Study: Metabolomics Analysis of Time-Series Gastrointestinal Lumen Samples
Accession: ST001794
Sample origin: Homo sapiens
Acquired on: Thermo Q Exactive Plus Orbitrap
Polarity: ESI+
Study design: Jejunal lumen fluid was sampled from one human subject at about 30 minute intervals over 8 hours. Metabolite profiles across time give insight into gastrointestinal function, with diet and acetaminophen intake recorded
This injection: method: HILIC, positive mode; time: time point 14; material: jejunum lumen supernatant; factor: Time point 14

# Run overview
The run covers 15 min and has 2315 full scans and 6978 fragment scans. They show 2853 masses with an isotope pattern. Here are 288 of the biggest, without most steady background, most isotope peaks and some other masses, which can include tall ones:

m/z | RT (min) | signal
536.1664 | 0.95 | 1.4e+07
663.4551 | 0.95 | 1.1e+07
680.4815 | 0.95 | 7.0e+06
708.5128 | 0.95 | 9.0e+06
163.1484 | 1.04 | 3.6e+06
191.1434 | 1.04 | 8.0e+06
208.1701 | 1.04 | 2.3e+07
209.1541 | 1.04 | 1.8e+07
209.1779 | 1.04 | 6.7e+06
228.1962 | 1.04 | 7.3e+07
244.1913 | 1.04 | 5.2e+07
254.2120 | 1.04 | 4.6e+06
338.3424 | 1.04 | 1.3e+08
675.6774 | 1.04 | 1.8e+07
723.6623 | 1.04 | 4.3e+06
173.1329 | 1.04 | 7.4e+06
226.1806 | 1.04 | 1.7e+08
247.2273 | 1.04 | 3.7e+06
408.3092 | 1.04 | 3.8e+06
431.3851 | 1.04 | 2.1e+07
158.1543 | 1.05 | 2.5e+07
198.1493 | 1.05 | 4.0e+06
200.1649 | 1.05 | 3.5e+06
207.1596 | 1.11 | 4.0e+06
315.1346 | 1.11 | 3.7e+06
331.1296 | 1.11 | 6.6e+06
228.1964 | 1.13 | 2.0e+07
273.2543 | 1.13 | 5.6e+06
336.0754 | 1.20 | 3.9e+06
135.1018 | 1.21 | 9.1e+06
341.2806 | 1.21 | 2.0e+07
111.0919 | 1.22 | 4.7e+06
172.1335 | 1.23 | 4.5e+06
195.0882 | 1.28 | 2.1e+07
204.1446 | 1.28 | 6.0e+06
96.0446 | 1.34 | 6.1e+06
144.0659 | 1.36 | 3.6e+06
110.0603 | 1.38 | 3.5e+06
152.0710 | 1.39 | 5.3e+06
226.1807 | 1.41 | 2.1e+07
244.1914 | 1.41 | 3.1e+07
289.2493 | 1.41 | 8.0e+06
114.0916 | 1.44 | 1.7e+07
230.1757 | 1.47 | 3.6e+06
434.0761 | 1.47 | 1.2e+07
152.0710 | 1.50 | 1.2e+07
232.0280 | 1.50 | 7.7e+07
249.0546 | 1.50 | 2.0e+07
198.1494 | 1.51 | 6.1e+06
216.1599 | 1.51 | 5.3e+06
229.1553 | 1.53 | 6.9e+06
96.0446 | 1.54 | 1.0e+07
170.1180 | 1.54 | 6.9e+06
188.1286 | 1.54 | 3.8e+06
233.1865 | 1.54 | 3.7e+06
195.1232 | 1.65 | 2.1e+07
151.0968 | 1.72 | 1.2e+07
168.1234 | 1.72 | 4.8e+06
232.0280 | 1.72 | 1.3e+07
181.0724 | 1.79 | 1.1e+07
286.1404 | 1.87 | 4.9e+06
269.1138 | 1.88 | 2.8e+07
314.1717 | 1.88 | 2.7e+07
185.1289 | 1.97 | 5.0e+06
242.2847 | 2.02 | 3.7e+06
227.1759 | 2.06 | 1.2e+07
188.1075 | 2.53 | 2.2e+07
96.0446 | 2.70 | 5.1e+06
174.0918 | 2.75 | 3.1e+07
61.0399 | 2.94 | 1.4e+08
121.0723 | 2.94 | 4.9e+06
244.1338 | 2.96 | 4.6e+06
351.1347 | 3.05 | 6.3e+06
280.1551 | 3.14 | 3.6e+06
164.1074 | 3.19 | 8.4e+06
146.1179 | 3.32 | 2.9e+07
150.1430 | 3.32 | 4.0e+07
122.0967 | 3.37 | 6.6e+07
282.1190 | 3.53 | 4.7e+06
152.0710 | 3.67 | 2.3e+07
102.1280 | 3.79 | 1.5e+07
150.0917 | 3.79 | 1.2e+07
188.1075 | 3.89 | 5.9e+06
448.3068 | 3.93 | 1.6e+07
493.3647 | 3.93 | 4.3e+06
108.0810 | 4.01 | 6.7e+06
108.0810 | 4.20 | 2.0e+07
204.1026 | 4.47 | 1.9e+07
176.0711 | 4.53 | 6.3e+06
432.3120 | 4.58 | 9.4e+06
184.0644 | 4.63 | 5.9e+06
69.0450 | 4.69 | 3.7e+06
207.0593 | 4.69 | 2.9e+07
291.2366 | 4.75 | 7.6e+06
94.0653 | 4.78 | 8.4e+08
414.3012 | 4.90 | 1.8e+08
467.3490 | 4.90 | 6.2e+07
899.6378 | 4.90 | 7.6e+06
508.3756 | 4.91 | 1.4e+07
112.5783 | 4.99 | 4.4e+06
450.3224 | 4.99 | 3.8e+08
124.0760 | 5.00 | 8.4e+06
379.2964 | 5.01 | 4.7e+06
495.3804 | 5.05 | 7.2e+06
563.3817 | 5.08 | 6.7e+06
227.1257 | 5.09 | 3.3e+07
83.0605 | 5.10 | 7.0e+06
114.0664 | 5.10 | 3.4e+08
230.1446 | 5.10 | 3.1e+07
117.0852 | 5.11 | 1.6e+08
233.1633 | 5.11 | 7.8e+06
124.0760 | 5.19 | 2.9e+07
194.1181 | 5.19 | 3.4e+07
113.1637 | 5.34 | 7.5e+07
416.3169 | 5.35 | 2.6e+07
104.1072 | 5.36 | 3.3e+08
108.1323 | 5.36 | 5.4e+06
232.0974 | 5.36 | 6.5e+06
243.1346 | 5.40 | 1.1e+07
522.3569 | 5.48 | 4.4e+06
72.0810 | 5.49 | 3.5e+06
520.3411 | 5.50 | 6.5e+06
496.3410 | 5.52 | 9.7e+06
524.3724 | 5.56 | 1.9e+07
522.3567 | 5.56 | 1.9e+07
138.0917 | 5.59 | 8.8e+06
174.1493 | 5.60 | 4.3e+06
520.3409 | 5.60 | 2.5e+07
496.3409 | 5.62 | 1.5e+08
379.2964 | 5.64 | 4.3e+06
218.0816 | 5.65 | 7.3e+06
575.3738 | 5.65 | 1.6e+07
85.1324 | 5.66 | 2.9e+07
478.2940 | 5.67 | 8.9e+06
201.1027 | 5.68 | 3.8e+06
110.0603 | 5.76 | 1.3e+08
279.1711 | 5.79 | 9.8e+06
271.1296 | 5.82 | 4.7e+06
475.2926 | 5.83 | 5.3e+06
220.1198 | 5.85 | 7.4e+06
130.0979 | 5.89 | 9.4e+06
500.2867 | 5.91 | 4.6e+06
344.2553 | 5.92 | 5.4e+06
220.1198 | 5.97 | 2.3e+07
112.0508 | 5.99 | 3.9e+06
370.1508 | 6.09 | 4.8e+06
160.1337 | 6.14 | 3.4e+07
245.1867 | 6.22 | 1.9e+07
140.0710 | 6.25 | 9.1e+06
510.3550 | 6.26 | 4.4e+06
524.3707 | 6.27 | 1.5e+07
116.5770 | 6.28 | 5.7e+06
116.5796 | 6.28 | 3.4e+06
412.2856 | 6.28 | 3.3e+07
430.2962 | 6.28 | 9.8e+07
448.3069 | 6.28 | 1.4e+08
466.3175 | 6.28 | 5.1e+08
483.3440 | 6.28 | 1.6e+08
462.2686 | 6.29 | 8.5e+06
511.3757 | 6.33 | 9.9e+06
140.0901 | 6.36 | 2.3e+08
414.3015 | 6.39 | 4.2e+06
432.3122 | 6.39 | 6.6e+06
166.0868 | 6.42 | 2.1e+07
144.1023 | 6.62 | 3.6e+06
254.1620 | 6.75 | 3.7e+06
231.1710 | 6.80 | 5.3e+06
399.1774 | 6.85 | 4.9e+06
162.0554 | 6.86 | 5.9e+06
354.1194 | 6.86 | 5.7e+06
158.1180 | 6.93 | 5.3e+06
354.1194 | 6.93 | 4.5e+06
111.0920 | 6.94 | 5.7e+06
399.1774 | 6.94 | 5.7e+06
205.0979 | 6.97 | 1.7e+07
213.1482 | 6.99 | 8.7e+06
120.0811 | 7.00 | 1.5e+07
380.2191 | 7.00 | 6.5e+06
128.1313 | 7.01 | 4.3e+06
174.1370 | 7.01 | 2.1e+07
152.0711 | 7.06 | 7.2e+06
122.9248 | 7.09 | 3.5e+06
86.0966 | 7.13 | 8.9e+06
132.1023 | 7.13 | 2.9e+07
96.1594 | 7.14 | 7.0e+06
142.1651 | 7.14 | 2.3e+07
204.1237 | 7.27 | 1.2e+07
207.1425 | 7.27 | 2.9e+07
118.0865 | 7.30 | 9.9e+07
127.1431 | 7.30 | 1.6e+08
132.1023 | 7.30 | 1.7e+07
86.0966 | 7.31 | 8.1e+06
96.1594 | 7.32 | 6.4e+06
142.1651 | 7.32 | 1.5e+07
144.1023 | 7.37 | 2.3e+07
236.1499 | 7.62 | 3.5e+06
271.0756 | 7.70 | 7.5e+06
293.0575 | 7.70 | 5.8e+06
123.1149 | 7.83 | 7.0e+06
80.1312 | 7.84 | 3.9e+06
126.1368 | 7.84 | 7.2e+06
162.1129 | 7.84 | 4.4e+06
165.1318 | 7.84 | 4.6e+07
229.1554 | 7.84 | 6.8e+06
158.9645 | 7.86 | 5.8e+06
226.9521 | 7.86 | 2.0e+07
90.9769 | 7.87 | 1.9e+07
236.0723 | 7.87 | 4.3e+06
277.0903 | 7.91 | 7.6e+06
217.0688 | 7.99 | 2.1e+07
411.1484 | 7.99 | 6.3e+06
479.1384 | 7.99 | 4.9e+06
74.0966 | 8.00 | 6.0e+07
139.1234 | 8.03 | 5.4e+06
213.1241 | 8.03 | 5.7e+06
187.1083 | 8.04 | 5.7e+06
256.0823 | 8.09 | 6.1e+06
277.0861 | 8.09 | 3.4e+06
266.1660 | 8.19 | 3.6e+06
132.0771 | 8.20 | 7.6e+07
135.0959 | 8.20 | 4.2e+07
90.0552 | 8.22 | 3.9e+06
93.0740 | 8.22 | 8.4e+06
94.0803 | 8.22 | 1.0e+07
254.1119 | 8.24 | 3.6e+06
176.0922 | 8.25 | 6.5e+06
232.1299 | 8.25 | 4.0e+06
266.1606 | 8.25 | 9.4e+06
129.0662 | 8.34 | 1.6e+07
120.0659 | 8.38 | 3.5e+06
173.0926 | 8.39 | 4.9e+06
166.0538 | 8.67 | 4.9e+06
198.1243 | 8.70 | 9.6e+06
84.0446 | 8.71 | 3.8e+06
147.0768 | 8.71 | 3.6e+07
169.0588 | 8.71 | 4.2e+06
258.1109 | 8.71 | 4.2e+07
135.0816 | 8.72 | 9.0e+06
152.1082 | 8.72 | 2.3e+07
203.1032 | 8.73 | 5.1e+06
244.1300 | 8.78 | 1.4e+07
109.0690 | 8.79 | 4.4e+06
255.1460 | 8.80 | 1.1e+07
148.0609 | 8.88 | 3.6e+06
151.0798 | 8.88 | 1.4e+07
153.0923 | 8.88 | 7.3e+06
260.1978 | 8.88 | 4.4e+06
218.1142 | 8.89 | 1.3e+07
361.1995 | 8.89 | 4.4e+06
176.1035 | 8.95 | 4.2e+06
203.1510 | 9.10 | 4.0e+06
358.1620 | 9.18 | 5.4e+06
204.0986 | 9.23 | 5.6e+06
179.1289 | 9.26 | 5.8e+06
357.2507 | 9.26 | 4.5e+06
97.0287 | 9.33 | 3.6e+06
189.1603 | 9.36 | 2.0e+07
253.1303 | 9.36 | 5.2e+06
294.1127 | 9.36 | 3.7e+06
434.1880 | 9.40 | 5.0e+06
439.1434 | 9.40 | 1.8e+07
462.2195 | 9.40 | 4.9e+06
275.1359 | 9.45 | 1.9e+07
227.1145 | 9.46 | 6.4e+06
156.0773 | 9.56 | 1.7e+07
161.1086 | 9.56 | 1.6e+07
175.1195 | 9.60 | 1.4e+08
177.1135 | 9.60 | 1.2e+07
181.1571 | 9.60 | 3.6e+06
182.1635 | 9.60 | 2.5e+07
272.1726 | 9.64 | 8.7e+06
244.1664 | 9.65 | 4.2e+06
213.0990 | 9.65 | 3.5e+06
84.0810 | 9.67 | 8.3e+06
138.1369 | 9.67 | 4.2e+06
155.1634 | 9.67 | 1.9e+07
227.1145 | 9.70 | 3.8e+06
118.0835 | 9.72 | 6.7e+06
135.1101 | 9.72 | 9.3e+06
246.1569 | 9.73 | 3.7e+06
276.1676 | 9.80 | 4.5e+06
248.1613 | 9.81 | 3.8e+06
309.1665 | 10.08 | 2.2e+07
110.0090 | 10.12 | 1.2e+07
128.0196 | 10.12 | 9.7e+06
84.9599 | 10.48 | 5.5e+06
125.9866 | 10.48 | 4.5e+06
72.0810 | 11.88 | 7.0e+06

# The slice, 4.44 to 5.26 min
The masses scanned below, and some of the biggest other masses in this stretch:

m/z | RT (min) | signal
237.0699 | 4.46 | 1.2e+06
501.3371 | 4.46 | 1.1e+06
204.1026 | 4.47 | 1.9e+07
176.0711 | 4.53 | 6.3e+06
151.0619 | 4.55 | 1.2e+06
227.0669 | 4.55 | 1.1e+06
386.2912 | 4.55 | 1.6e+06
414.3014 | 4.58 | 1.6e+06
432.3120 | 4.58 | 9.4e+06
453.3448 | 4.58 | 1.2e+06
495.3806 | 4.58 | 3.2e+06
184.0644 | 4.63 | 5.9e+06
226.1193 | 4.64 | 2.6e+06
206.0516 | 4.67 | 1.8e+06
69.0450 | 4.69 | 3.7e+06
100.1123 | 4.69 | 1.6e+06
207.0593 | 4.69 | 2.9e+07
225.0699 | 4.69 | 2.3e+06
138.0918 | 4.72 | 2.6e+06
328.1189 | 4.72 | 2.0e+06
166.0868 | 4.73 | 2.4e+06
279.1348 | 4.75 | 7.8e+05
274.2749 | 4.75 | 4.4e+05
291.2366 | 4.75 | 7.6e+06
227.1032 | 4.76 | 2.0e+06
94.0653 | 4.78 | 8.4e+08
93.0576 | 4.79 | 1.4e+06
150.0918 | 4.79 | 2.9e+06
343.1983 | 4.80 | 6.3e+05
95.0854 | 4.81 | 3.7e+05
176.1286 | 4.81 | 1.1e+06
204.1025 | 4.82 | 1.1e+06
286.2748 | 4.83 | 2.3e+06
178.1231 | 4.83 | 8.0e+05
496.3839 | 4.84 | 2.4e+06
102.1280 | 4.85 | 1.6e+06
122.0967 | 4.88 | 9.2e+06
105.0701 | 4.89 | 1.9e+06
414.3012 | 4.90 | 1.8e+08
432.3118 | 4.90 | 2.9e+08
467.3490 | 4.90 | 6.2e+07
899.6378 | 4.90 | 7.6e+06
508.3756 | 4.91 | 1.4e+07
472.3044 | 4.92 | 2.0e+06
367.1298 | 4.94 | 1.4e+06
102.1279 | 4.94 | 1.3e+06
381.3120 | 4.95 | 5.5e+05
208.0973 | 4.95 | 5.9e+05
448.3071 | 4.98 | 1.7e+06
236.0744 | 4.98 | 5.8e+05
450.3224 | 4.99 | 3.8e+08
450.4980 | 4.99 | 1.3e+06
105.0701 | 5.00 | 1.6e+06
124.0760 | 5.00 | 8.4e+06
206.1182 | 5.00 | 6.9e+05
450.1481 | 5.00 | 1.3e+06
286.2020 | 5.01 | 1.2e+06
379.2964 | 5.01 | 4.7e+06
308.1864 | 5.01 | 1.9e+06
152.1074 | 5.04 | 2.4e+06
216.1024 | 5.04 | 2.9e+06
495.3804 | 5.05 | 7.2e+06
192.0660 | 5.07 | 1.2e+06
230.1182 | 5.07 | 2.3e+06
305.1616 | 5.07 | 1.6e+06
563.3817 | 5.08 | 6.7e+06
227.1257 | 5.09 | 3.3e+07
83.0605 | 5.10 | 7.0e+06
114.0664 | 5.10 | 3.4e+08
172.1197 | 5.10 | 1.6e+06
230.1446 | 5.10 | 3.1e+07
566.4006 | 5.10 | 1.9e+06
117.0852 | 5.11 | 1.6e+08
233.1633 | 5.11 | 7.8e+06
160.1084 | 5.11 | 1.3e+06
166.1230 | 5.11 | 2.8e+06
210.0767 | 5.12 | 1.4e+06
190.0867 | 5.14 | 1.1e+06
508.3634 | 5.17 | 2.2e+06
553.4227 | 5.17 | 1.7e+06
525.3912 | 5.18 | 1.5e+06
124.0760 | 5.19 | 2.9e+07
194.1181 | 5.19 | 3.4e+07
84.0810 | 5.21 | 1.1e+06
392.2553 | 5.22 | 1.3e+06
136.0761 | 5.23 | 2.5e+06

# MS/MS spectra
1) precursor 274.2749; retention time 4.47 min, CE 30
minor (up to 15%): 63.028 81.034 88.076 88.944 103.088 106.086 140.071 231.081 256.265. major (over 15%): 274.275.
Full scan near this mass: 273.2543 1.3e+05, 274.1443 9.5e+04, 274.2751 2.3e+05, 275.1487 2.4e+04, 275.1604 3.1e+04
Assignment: Tentatively Lauryldiethanolamine, CCCCCCCCCCCCN(CCO)CCO or a related isomer (C16H35NO2, [M+H]+).
Peak assignments:
  m/z 274.275 precursor
  m/z 256.265 C16H34NO+ (loss of H2O)
  m/z 106.086 C4H12NO2+ (loss of C12H24)
  m/z 88.076 C4H10NO+ (loss of C12H26O)

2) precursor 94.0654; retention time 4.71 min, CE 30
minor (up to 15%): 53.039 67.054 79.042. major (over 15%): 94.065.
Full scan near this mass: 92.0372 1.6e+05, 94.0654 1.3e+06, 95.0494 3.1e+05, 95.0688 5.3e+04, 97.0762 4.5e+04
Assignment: Composition C6H8N+; not identified further. Likely class: Pyridines and derivatives.
Peak assignments:
  m/z 94.065 precursor
  m/z 79.042 C5H5N+•
  m/z 67.054 C5H7+ (loss of HCN)
  m/z 53.039 C4H5+ (loss of C2H3N)

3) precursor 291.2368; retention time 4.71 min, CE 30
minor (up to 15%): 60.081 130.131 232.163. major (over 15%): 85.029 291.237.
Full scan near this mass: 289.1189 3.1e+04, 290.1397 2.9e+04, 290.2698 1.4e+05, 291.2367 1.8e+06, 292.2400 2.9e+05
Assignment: Precursor loses C3H9N to 232.163. Fragments with one fitting formula: 85.029 C4H5O2+, 60.081 C3H10N+. Often a marker: 85.029 (the acylcarnitine marker); isomers are possible.

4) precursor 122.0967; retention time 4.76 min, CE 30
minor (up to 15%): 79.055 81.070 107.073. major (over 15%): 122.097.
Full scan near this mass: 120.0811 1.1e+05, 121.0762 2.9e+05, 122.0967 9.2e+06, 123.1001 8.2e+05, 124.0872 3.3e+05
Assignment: Composition C8H12N+; not identified further.
Peak assignments:
  m/z 122.097 precursor
  m/z 107.073 C7H9N+•
  m/z 81.070 C6H9+ (loss of C2H3N)
  m/z 79.055 C6H7+ (loss of C2H5N)

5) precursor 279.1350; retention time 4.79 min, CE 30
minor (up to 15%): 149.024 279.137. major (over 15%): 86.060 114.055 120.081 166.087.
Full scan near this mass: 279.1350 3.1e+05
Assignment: [M+H]+ of C14H18N2O4; probably 2-(2-acetamidopropanoylamino)-3-phenylpropanoic acid, CC(=O)NC(C)C(=O)NC(Cc1ccccc1)C(=O)O or a near isomer.
Peak assignments:
  m/z 279.137 precursor
  m/z 166.087 C9H12NO2+ (loss of C5H7NO2)
  m/z 149.024 C8H5O3+ (loss of C6H14N2O)
  m/z 120.081 C8H10N+ (loss of C6H9NO4)
  m/z 114.055 C5H8NO2+ (loss of C9H11NO2)
  m/z 86.060 C4H8NO+ (loss of C10H11NO3)

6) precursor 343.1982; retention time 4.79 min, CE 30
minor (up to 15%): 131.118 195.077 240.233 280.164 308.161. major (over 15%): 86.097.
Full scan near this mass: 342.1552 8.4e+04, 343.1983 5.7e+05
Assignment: Tentative formulas, best first: C15H27N4O5+ 0.68. If right, neutral C15H26N4O5, [M+H]+. If C15H27N4O5+: assigned ions: 308.161 C15H22N3O4+, 195.077 C9H11N2O3+, 131.118 C6H15N2O+, 86.097 C5H12N+.

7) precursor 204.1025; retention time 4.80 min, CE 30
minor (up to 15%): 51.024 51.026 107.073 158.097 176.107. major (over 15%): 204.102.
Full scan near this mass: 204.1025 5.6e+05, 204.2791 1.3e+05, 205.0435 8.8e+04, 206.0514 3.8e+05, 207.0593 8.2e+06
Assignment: Composition C12H14NO2+; not identified further.
Peak assignments:
  m/z 204.102 precursor
  m/z 176.107 C11H14NO+ (loss of CO)
  m/z 158.097 C11H12N+ (loss of CH2O2)
  m/z 107.073 C7H9N+•
  m/z 51.024 C4H3+ (loss of C8H11NO2)

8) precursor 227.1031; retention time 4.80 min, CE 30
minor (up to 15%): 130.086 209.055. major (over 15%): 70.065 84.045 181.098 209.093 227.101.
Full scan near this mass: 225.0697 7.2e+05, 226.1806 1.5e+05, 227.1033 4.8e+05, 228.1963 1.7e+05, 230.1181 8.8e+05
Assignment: Tentatively Cyclo(Pro-Glu), O=C(O)CCC1NC(=O)C2CCCN2C1=O or a related isomer (C10H14N2O4, [M+H]+). Likely class: Carboxylic acids and derivatives.
Peak assignments:
  m/z 227.101 precursor
  m/z 209.093 C10H13N2O3+ (loss of H2O)
  m/z 181.098 C9H13N2O2+ (loss of CH2O2)
  m/z 130.086 C6H12NO2+ (loss of C4H3NO2)
  m/z 84.045 C4H6NO+ (loss of C6H9NO3)
  m/z 70.065 C4H8N+ (loss of C6H7NO4)

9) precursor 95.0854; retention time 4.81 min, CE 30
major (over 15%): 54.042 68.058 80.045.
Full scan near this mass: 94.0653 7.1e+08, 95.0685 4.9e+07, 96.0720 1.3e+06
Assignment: Composition C7H11+; not identified further. Possibly formed in the source. The spectrum may be mixed.

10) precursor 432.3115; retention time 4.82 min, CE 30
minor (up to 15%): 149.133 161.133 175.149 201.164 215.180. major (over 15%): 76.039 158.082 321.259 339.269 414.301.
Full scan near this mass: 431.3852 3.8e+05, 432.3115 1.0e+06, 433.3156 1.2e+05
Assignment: Composition C26H42NO4+; not identified further. Possibly formed in the source.
Peak assignments:
  m/z 414.301 C26H40NO3+ (loss of H2O)
  m/z 339.269 C24H35O+ (loss of C2H7NO3)
  m/z 321.259 C24H33+
  m/z 215.180 C16H23+
  m/z 201.164 C15H21+
  m/z 175.149 C13H19+
  m/z 161.133 C12H17+
  m/z 158.082 C7H12NO3+
  m/z 149.133 C11H17+
  m/z 76.039 C2H6NO2+

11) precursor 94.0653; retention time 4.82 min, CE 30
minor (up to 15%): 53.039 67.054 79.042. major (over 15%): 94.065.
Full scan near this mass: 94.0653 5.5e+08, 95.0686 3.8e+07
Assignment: Composition C6H8N+; not identified further.
Peak assignments:
  m/z 94.065 precursor
  m/z 79.042 C5H5N+•
  m/z 67.054 C5H7+ (loss of HCN)
  m/z 53.039 C4H5+ (loss of C2H3N)

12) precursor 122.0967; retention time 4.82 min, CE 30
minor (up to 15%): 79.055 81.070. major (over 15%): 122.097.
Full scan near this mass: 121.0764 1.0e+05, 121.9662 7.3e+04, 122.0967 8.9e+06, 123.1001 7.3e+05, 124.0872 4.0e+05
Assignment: Composition C8H12N+; not identified further. A better scan would help confirm this.
Peak assignments:
  m/z 122.097 precursor
  m/z 81.070 C6H9+ (loss of C2H3N)
  m/z 79.055 C6H7+ (loss of C2H5N)

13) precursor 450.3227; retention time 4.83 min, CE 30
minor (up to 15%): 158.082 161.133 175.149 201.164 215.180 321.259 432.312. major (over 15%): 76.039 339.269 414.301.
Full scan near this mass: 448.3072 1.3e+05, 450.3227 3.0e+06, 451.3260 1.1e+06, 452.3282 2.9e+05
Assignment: [M+H]+ of Glycoursodeoxycholic acid (C26H43NO5); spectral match. CC(CCC(=O)NCC(=O)O)C1CCC2C3C(O)CC4CC(O)CCC4(C)C3CCC12C The isomer glycodeoxycholic acid (CC(CCC(=O)NCC(=O)O)C1CCC2C3CCC4CC(O)CCC4(C)C3CC(O)C12C) fits about as well.
Peak assignments:
  m/z 432.312 C26H42NO4+ (loss of H2O)
  m/z 414.301 C26H40NO3+ (loss of 2 H2O)
  m/z 339.269 C24H35O+
  m/z 321.259 C24H33+
  m/z 215.180 C16H23+
  m/z 201.164 C15H21+
  m/z 175.149 C13H19+
  m/z 161.133 C12H17+
  m/z 158.082 C7H12NO3+
  m/z 76.039 C2H6NO2+

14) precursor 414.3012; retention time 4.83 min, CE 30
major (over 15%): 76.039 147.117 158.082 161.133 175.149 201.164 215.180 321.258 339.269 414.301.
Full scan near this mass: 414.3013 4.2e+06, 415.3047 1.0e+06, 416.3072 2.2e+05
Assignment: Comes out with scan 10, which has this ion among its fragments, so it may be a piece formed before the scan. From this scan alone: Composition C26H40NO3+; not identified further. Possibly formed in the source.
Peak assignments:
  m/z 414.301 precursor
  m/z 339.269 C24H35O+ (loss of C2H5NO2)
  m/z 321.258 C24H33+ (loss of C2H7NO3)
  m/z 215.180 C16H23+ (loss of C10H17NO3)
  m/z 201.164 C15H21+
  m/z 175.149 C13H19+
  m/z 161.133 C12H17+
  m/z 158.082 C7H12NO3+
  m/z 147.117 C11H15+
  m/z 76.039 C2H6NO2+

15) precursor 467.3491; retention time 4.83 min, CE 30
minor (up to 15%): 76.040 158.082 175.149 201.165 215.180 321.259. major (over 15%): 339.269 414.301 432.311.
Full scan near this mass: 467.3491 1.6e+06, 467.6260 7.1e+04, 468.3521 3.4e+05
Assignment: Tentative: Glycoursodeoxycholic acid (C26H43NO5, [M+NH4]+), CC(CCC(=O)NCC(=O)O)C1CCC2C3C(O)CC4CC(O)CCC4(C)C3CCC12C, or a close isomer.
Peak assignments:
  m/z 432.311 C26H42NO4+ (loss of H2O + NH3)
  m/z 414.301 C26H40NO3+ (loss of 2 H2O + NH3)
  m/z 339.269 C24H35O+
  m/z 321.259 C24H33+
  m/z 215.180 C16H23+
  m/z 201.165 C15H21+
  m/z 175.149 C13H19+
  m/z 158.082 C7H12NO3+
  m/z 76.040 C2H6NO2+

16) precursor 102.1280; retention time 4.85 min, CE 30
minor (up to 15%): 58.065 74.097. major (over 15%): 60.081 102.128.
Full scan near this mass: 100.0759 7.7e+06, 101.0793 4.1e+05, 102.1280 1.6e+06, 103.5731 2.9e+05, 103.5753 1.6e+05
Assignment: Composition C6H16N+; not identified further. Likely class: Organonitrogen compounds.
Peak assignments:
  m/z 102.128 precursor
  m/z 74.097 C4H12N+ (loss of C2H4)
  m/z 60.081 C3H10N+ (loss of C3H6)
  m/z 58.065 C3H8N+ (loss of C3H8)

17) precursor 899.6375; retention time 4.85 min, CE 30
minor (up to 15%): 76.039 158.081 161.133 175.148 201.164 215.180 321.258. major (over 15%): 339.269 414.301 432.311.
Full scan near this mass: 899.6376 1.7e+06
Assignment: Appears at about the same time as scan 15, and the two masses fit one molecule, C26H43NO5, as [M+NH4]+ there and [2M+H]+ here. So this ion is probably C52H87N2O10+.
Peak assignments:
  m/z 432.311 C26H42NO4+
  m/z 414.301 C26H40NO3+
  m/z 339.269 C24H35O+
  m/z 321.258 C24H33+
  m/z 215.180 C16H23+
  m/z 201.164 C15H21+
  m/z 175.148 C13H19+
  m/z 161.133 C12H17+
  m/z 158.081 C7H12NO3+
  m/z 76.039 C2H6NO2+

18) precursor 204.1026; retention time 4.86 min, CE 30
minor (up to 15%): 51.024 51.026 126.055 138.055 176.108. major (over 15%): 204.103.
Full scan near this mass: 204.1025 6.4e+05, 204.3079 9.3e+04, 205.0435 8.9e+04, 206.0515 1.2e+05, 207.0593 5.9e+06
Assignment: Composition C12H14NO2+; not identified further. A better scan would help confirm this.
Peak assignments:
  m/z 204.103 precursor
  m/z 176.108 C11H14NO+ (loss of CO)
  m/z 138.055 C7H8NO2+ (loss of C5H6)
  m/z 126.055 C6H8NO2+ (loss of C6H6)
  m/z 51.024 C4H3+ (loss of C8H11NO2)

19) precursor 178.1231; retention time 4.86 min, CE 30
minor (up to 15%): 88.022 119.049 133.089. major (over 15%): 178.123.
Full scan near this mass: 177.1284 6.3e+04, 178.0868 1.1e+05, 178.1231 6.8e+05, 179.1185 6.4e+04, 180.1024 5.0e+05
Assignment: Ion C11H16NO+, likely [M+H]+ of C11H15NO; structure open.
Peak assignments:
  m/z 178.123 precursor
  m/z 119.049 C8H7O+ (loss of C3H9N)

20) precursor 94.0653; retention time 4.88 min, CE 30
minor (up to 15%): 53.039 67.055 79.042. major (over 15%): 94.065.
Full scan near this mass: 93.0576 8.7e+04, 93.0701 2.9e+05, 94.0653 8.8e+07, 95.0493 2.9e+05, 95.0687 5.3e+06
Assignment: Composition C6H8N+; not identified further.
Peak assignments:
  m/z 94.065 precursor
  m/z 79.042 C5H5N+•
  m/z 67.055 C5H7+ (loss of HCN)
  m/z 53.039 C4H5+ (loss of C2H3N)

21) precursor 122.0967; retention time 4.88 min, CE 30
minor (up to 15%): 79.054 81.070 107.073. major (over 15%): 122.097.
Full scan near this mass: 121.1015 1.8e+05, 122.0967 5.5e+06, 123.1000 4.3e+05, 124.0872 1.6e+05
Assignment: Composition C8H12N+; not identified further.
Peak assignments:
  m/z 122.097 precursor
  m/z 107.073 C7H9N+•
  m/z 81.070 C6H9+ (loss of C2H3N)
  m/z 79.054 C6H7+ (loss of C2H5N)

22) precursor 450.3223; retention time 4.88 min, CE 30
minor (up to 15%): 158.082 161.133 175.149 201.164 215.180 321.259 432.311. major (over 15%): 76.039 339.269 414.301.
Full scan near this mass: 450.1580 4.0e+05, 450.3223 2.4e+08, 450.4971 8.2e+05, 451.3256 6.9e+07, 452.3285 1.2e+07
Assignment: Glycoursodeoxycholic acid, C26H43NO5, [M+H]+, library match (level 2). SMILES CC(CCC(=O)NCC(=O)O)C1CCC2C3C(O)CC4CC(O)CCC4(C)C3CCC12C Ambiguous: glycodeoxycholic acid (CC(CCC(=O)NCC(=O)O)C1CCC2C3CCC4CC(O)CCC4(C)C3CC(O)C12C) fits too.
Peak assignments:
  m/z 432.311 C26H42NO4+ (loss of H2O)
  m/z 414.301 C26H40NO3+ (loss of 2 H2O)
  m/z 339.269 C24H35O+
  m/z 321.259 C24H33+
  m/z 215.180 C16H23+
  m/z 201.164 C15H21+
  m/z 175.149 C13H19+
  m/z 161.133 C12H17+
  m/z 158.082 C7H12NO3+
  m/z 76.039 C2H6NO2+

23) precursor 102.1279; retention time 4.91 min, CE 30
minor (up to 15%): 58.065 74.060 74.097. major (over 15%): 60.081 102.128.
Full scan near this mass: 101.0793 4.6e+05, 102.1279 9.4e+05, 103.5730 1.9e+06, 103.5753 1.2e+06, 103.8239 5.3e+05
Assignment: Composition C6H16N+; not identified further. Likely class: Organonitrogen compounds.
Peak assignments:
  m/z 102.128 precursor
  m/z 74.097 C4H12N+ (loss of C2H4)
  m/z 60.081 C3H10N+ (loss of C3H6)
  m/z 58.065 C3H8N+ (loss of C3H8)

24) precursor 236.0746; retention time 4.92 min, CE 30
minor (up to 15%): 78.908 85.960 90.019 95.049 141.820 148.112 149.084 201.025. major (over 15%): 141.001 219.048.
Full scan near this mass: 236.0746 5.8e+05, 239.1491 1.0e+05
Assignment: C12H10O2S, seen as [M+NH4]+; assigned to Diphenylsulfone, O=S(=O)(c1ccccc1)c1ccccc1.
Candidates for C12H10O2S [M+NH4]+, with the chance of each:
  Diphenylsulfone, O=S(=O)(c1ccccc1)c1ccccc1 (93%)
  something else (7%)
Peak assignments:
  m/z 219.048 C12H11O2S+ (loss of NH3)
  m/z 141.001 C6H5O2S+ (*S(=O)(=O)c1ccccc1)
  m/z 95.049 C6H7O+ (loss of C6H7NOS)

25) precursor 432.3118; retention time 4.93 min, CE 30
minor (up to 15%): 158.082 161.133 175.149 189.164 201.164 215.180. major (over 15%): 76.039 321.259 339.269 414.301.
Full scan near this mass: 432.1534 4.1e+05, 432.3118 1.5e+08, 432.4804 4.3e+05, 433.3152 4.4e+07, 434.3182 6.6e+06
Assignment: Comes out with scan 15, and together they fit one molecule, C26H43NO5, as [M+NH4]+ there and [M+H-H2O]+ here. That would make the ion C26H42NO4+.
Peak assignments:
  m/z 414.301 C26H40NO3+ (loss of H2O)
  m/z 339.269 C24H35O+ (loss of C2H7NO3)
  m/z 321.259 C24H33+
  m/z 215.180 C16H23+
  m/z 201.164 C15H21+
  m/z 189.164 C14H21+
  m/z 175.149 C13H19+
  m/z 161.133 C12H17+
  m/z 158.082 C7H12NO3+
  m/z 76.039 C2H6NO2+

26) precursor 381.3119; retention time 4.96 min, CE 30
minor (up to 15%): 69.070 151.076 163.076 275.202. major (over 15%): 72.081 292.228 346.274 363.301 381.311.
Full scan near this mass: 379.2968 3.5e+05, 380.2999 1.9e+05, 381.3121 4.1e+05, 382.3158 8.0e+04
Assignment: Ion C22H41N2O3+, likely [M+H]+ of C22H40N2O3; structure open.
Peak assignments:
  m/z 381.311 precursor
  m/z 363.301 C22H39N2O2+ (loss of H2O)
  m/z 346.274 C22H36NO2+ (loss of H2O + NH3)
  m/z 292.228 C18H30NO2+ (loss of C4H11NO)
  m/z 163.076 C10H11O2+
  m/z 151.076 C9H11O2+
  m/z 72.081 C4H10N+
  m/z 69.070 C5H9+

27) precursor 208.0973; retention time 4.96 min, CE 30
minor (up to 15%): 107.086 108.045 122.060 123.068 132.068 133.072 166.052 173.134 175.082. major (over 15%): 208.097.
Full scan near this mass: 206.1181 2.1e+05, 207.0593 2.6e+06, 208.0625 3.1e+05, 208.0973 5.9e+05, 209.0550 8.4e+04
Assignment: Ion formula probably C11H14NO3+.

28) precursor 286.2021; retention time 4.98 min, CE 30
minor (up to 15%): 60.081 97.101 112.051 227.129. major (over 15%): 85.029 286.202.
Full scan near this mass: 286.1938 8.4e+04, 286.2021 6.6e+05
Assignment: Composition C15H28NO4+; not identified further.
Peak assignments:
  m/z 286.202 precursor
  m/z 227.129 C12H19O4+ (loss of C3H9N)
  m/z 97.101 C7H13+ (loss of C8H15NO4)
  m/z 85.029 C4H5O2+
  m/z 60.081 C3H10N+

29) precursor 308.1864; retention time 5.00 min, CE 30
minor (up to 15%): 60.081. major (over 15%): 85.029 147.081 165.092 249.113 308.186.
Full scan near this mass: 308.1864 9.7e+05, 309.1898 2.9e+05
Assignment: Composition C17H26NO4+; not identified further.
Peak assignments:
  m/z 308.186 precursor
  m/z 249.113 C14H17O4+ (loss of C3H9N)
  m/z 165.092 C10H13O2+ (loss of C7H13NO2)
  m/z 147.081 C10H11O+ (loss of C7H15NO3)
  m/z 85.029 C4H5O2+
  m/z 60.081 C3H10N+

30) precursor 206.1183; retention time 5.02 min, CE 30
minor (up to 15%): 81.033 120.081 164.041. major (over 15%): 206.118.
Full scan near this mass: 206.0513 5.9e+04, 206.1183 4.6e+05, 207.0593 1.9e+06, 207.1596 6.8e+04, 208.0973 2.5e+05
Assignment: Ion formula probably C12H16NO2+. This ion alone may not settle the call.

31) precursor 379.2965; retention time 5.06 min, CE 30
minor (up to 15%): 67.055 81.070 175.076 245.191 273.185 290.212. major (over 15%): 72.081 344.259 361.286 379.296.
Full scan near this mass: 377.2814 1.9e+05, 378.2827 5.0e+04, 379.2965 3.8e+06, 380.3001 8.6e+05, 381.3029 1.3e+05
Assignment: Ion C22H39N2O3+, likely [M+H]+ of C22H38N2O3; structure open.
Peak assignments:
  m/z 379.296 precursor
  m/z 361.286 C22H37N2O2+ (loss of H2O)
  m/z 344.259 C22H34NO2+ (loss of H2O + NH3)
  m/z 290.212 C18H28NO2+ (loss of C4H11NO)
  m/z 245.191 C17H25O+ (loss of C5H14N2O2)
  m/z 175.076 C11H11O2+
  m/z 81.070 C6H9+
  m/z 72.081 C4H10N+
  m/z 67.055 C5H7+

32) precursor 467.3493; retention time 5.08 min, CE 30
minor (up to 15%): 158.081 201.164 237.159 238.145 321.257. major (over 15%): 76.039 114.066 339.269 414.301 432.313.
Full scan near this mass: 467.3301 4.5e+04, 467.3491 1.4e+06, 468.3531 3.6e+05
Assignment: Ion C26H47N2O5+, likely [M+NH4]+ of C26H43NO5; structure open.
Candidates for C26H43NO5 [M+NH4]+, with the chance of each:
  Glycohyodeoxycholic acid, CC(CCC(=O)NCC(=O)O)C1CCC2C3CC(O)C4CC(O)CCC4(C)C3CCC12C (10%)
  Glycoursodeoxycholic acid, CC(CCC(=O)NCC(=O)O)C1CCC2C3C(O)CC4CC(O)CCC4(C)C3CCC12C (9%)
  glycodeoxycholic acid, CC(CCC(=O)NCC(=O)O)C1CCC2C3CCC4CC(O)CCC4(C)C3CC(O)C12C (7%)
  something else (74%)
Peak assignments:
  m/z 432.313 C26H42NO4+ (loss of H2O + NH3)
  m/z 414.301 C26H40NO3+ (loss of 2 H2O + NH3)
  m/z 339.269 C24H35O+
  m/z 238.145 C13H20NO3+
  m/z 201.164 C15H21+
  m/z 158.081 C7H12NO3+
  m/z 76.039 C2H6NO2+

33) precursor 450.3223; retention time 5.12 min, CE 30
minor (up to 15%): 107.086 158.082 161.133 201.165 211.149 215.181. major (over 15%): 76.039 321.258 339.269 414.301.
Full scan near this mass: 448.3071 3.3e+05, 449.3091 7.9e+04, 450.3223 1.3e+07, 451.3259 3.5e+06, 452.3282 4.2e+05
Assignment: [M+H]+ of C26H43NO5: Glycoursodeoxycholic acid, CC(CCC(=O)NCC(=O)O)C1CCC2C3C(O)CC4CC(O)CCC4(C)C3CCC12C, or an isomer much like it. Likely class: Steroids and steroid derivatives.
Peak assignments:
  m/z 414.301 C26H40NO3+ (loss of 2 H2O)
  m/z 339.269 C24H35O+
  m/z 321.258 C24H33+
  m/z 215.181 C16H23+
  m/z 211.149 C16H19+
  m/z 201.165 C15H21+
  m/z 161.133 C12H17+
  m/z 158.082 C7H12NO3+
  m/z 107.086 C8H11+
  m/z 76.039 C2H6NO2+

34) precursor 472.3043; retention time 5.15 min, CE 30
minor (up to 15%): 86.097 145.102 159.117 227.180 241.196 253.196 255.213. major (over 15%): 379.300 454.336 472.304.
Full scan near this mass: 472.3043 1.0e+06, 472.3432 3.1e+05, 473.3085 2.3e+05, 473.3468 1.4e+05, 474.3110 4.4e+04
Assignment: This mass peaks at the same time as that of scan 15, and the two masses fit one molecule, C26H43NO5, as [M+NH4]+ there and [M+Na]+ here. The ion is then C26H43NNaO5+.

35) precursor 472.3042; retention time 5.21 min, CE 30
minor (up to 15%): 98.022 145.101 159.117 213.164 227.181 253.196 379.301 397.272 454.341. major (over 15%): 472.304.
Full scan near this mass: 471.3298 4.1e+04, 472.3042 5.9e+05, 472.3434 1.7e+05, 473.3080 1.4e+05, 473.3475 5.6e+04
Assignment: This mass peaks at the same time as that of scan 15, and the two masses fit one molecule, C26H43NO5, as [M+NH4]+ there and [M+Na]+ here. So this ion is probably C26H43NNaO5+.

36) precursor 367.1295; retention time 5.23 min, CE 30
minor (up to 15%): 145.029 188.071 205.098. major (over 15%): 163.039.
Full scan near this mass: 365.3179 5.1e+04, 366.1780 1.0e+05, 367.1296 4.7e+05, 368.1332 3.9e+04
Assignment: [M+H]+ of C20H18N2O5, probably N-Caffeoyltryptophan, O=C(C=Cc1ccc(O)c(O)c1)NC(Cc1c[nH]c2ccccc12)C(=O)O.
Candidates for C20H18N2O5 [M+H]+, with the chance of each:
  N-Caffeoyltryptophan, O=C(C=Cc1ccc(O)c(O)c1)NC(Cc1c[nH]c2ccccc12)C(=O)O (76%)
  NC(Cc1c[nH]c2ccccc12)C(=O)OC(=O)C=Cc1ccc(O)c(O)c1 (3%)
  something else (21%)
Peak assignments:
  m/z 205.098 C11H13N2O2+ (*NC(Cc1c[nH]c2ccccc12)C(=O)O)
  m/z 188.071 C11H10NO2+ (*C(Cc1c[nH]c2ccccc12)C(=O)O)
  m/z 163.039 C9H7O3+ caffeoyl acylium
  m/z 145.029 C9H5O2+

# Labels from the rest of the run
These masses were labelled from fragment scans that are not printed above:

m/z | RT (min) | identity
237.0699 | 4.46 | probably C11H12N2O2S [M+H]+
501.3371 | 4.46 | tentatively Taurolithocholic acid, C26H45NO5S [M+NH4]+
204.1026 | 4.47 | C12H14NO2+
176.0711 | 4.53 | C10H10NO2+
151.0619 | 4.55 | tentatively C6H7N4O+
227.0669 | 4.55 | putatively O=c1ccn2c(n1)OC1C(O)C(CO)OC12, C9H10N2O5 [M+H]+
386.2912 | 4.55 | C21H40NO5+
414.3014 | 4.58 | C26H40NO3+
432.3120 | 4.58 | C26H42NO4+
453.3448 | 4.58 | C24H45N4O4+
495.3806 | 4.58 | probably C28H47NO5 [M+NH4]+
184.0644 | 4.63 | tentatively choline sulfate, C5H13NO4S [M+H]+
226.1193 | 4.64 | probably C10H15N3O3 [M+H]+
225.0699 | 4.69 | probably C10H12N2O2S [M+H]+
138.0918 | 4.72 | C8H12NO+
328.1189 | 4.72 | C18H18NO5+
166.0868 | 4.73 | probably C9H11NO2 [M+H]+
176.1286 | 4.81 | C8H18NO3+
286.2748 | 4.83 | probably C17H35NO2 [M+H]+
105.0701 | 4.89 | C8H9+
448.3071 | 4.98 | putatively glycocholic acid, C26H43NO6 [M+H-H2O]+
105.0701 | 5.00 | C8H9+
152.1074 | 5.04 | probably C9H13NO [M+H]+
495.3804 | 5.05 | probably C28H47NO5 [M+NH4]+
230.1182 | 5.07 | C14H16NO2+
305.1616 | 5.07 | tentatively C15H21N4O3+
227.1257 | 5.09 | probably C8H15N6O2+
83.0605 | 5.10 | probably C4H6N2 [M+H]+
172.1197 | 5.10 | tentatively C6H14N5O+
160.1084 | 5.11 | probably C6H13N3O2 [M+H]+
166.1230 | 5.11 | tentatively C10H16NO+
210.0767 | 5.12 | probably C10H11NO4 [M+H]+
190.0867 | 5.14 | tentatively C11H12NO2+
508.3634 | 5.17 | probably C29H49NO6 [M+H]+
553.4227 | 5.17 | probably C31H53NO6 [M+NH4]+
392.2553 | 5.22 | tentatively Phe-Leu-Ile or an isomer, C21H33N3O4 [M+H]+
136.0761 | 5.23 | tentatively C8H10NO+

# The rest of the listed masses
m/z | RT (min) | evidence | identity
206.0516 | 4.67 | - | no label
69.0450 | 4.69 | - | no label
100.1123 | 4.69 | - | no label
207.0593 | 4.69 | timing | probably [M+H-H2O]+ of the molecule that gives 225.0699 (C10H12N2O2S)
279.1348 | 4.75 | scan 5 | likely 2-(2-acetamidopropanoylamino)-3-phenylpropanoic acid or an isomer, C14H18N2O4 [M+H]+
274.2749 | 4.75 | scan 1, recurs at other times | tentatively Lauryldiethanolamine or an isomer, C16H35NO2 [M+H]+, usually a lab contaminant (perhaps background, or a peak's tail)
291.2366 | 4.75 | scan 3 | no label
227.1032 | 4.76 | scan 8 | tentatively Cyclo(Pro-Glu) or an isomer, C10H14N2O4 [M+H]+
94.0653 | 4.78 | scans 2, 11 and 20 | C6H8N+
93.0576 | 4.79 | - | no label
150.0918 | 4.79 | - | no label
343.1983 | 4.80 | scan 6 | no label
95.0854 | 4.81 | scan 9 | probably C7H11+ (the spectrum may be mixed)
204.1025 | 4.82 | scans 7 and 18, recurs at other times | C12H14NO2+ (perhaps background, or a peak's tail)
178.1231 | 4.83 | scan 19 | probably C11H15NO [M+H]+
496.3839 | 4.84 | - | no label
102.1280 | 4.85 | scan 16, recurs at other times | C6H16N+ (perhaps background, or a peak's tail)
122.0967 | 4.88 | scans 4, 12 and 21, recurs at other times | C8H12N+ (perhaps background, or a peak's tail)
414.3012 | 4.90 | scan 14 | C26H40NO3+
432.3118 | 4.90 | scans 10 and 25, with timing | probably [M+H-H2O]+ of the molecule that gives 467.3490 (tentatively Glycoursodeoxycholic acid or an isomer)
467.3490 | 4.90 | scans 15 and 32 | tentatively Glycoursodeoxycholic acid or an isomer, C26H43NO5 [M+NH4]+
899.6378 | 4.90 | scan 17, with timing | probably [2M+H]+ of the molecule that gives 467.3490 (tentatively Glycoursodeoxycholic acid or an isomer)
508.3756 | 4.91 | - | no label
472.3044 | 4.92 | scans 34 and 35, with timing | probably [M+Na]+ of the molecule that gives 467.3490 (tentatively Glycoursodeoxycholic acid or an isomer)
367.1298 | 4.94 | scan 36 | likely N-Caffeoyltryptophan, C20H18N2O5 [M+H]+
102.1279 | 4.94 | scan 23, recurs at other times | C6H16N+ (perhaps background, or a peak's tail)
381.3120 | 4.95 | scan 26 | probably C22H40N2O3 [M+H]+
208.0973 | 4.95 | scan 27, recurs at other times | tentatively C11H14NO3+ (perhaps background, or a peak's tail)
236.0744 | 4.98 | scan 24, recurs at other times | Diphenylsulfone, C12H10O2S [M+NH4]+, usually a lab contaminant (perhaps background, or a peak's tail)
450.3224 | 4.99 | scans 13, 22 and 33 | putatively Glycoursodeoxycholic acid or an isomer, C26H43NO5 [M+H]+
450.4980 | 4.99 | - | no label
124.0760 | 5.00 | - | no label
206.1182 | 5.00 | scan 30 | tentatively C12H16NO2+
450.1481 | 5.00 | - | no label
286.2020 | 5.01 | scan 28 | C15H28NO4+
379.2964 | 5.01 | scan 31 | probably C22H38N2O3 [M+H]+
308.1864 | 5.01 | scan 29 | C17H26NO4+
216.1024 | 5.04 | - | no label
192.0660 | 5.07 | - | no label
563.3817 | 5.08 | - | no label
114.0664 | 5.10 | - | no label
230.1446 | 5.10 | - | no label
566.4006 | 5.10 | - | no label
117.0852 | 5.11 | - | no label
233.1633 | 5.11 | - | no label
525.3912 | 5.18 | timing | probably [M+NH4]+ of the molecule that gives 508.3634 (C29H49NO6)
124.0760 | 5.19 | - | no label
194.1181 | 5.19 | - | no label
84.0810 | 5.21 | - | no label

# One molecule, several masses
- At 4.69 min, 2 masses probably come from one molecule, C10H12N2O2S: 225.0699 [M+H]+ and 207.0593 [M+H-H2O]+.
- At 4.90 min, 4 masses probably come from one molecule, tentatively Glycoursodeoxycholic acid or an isomer (C26H43NO5): 467.3490 [M+NH4]+, 472.3044 [M+Na]+, 432.3118 [M+H-H2O]+ and 899.6378 [2M+H]+.
- At 5.17 min, 2 masses probably come from one molecule, C29H49NO6: 508.3634 [M+H]+ and 525.3912 [M+NH4]+.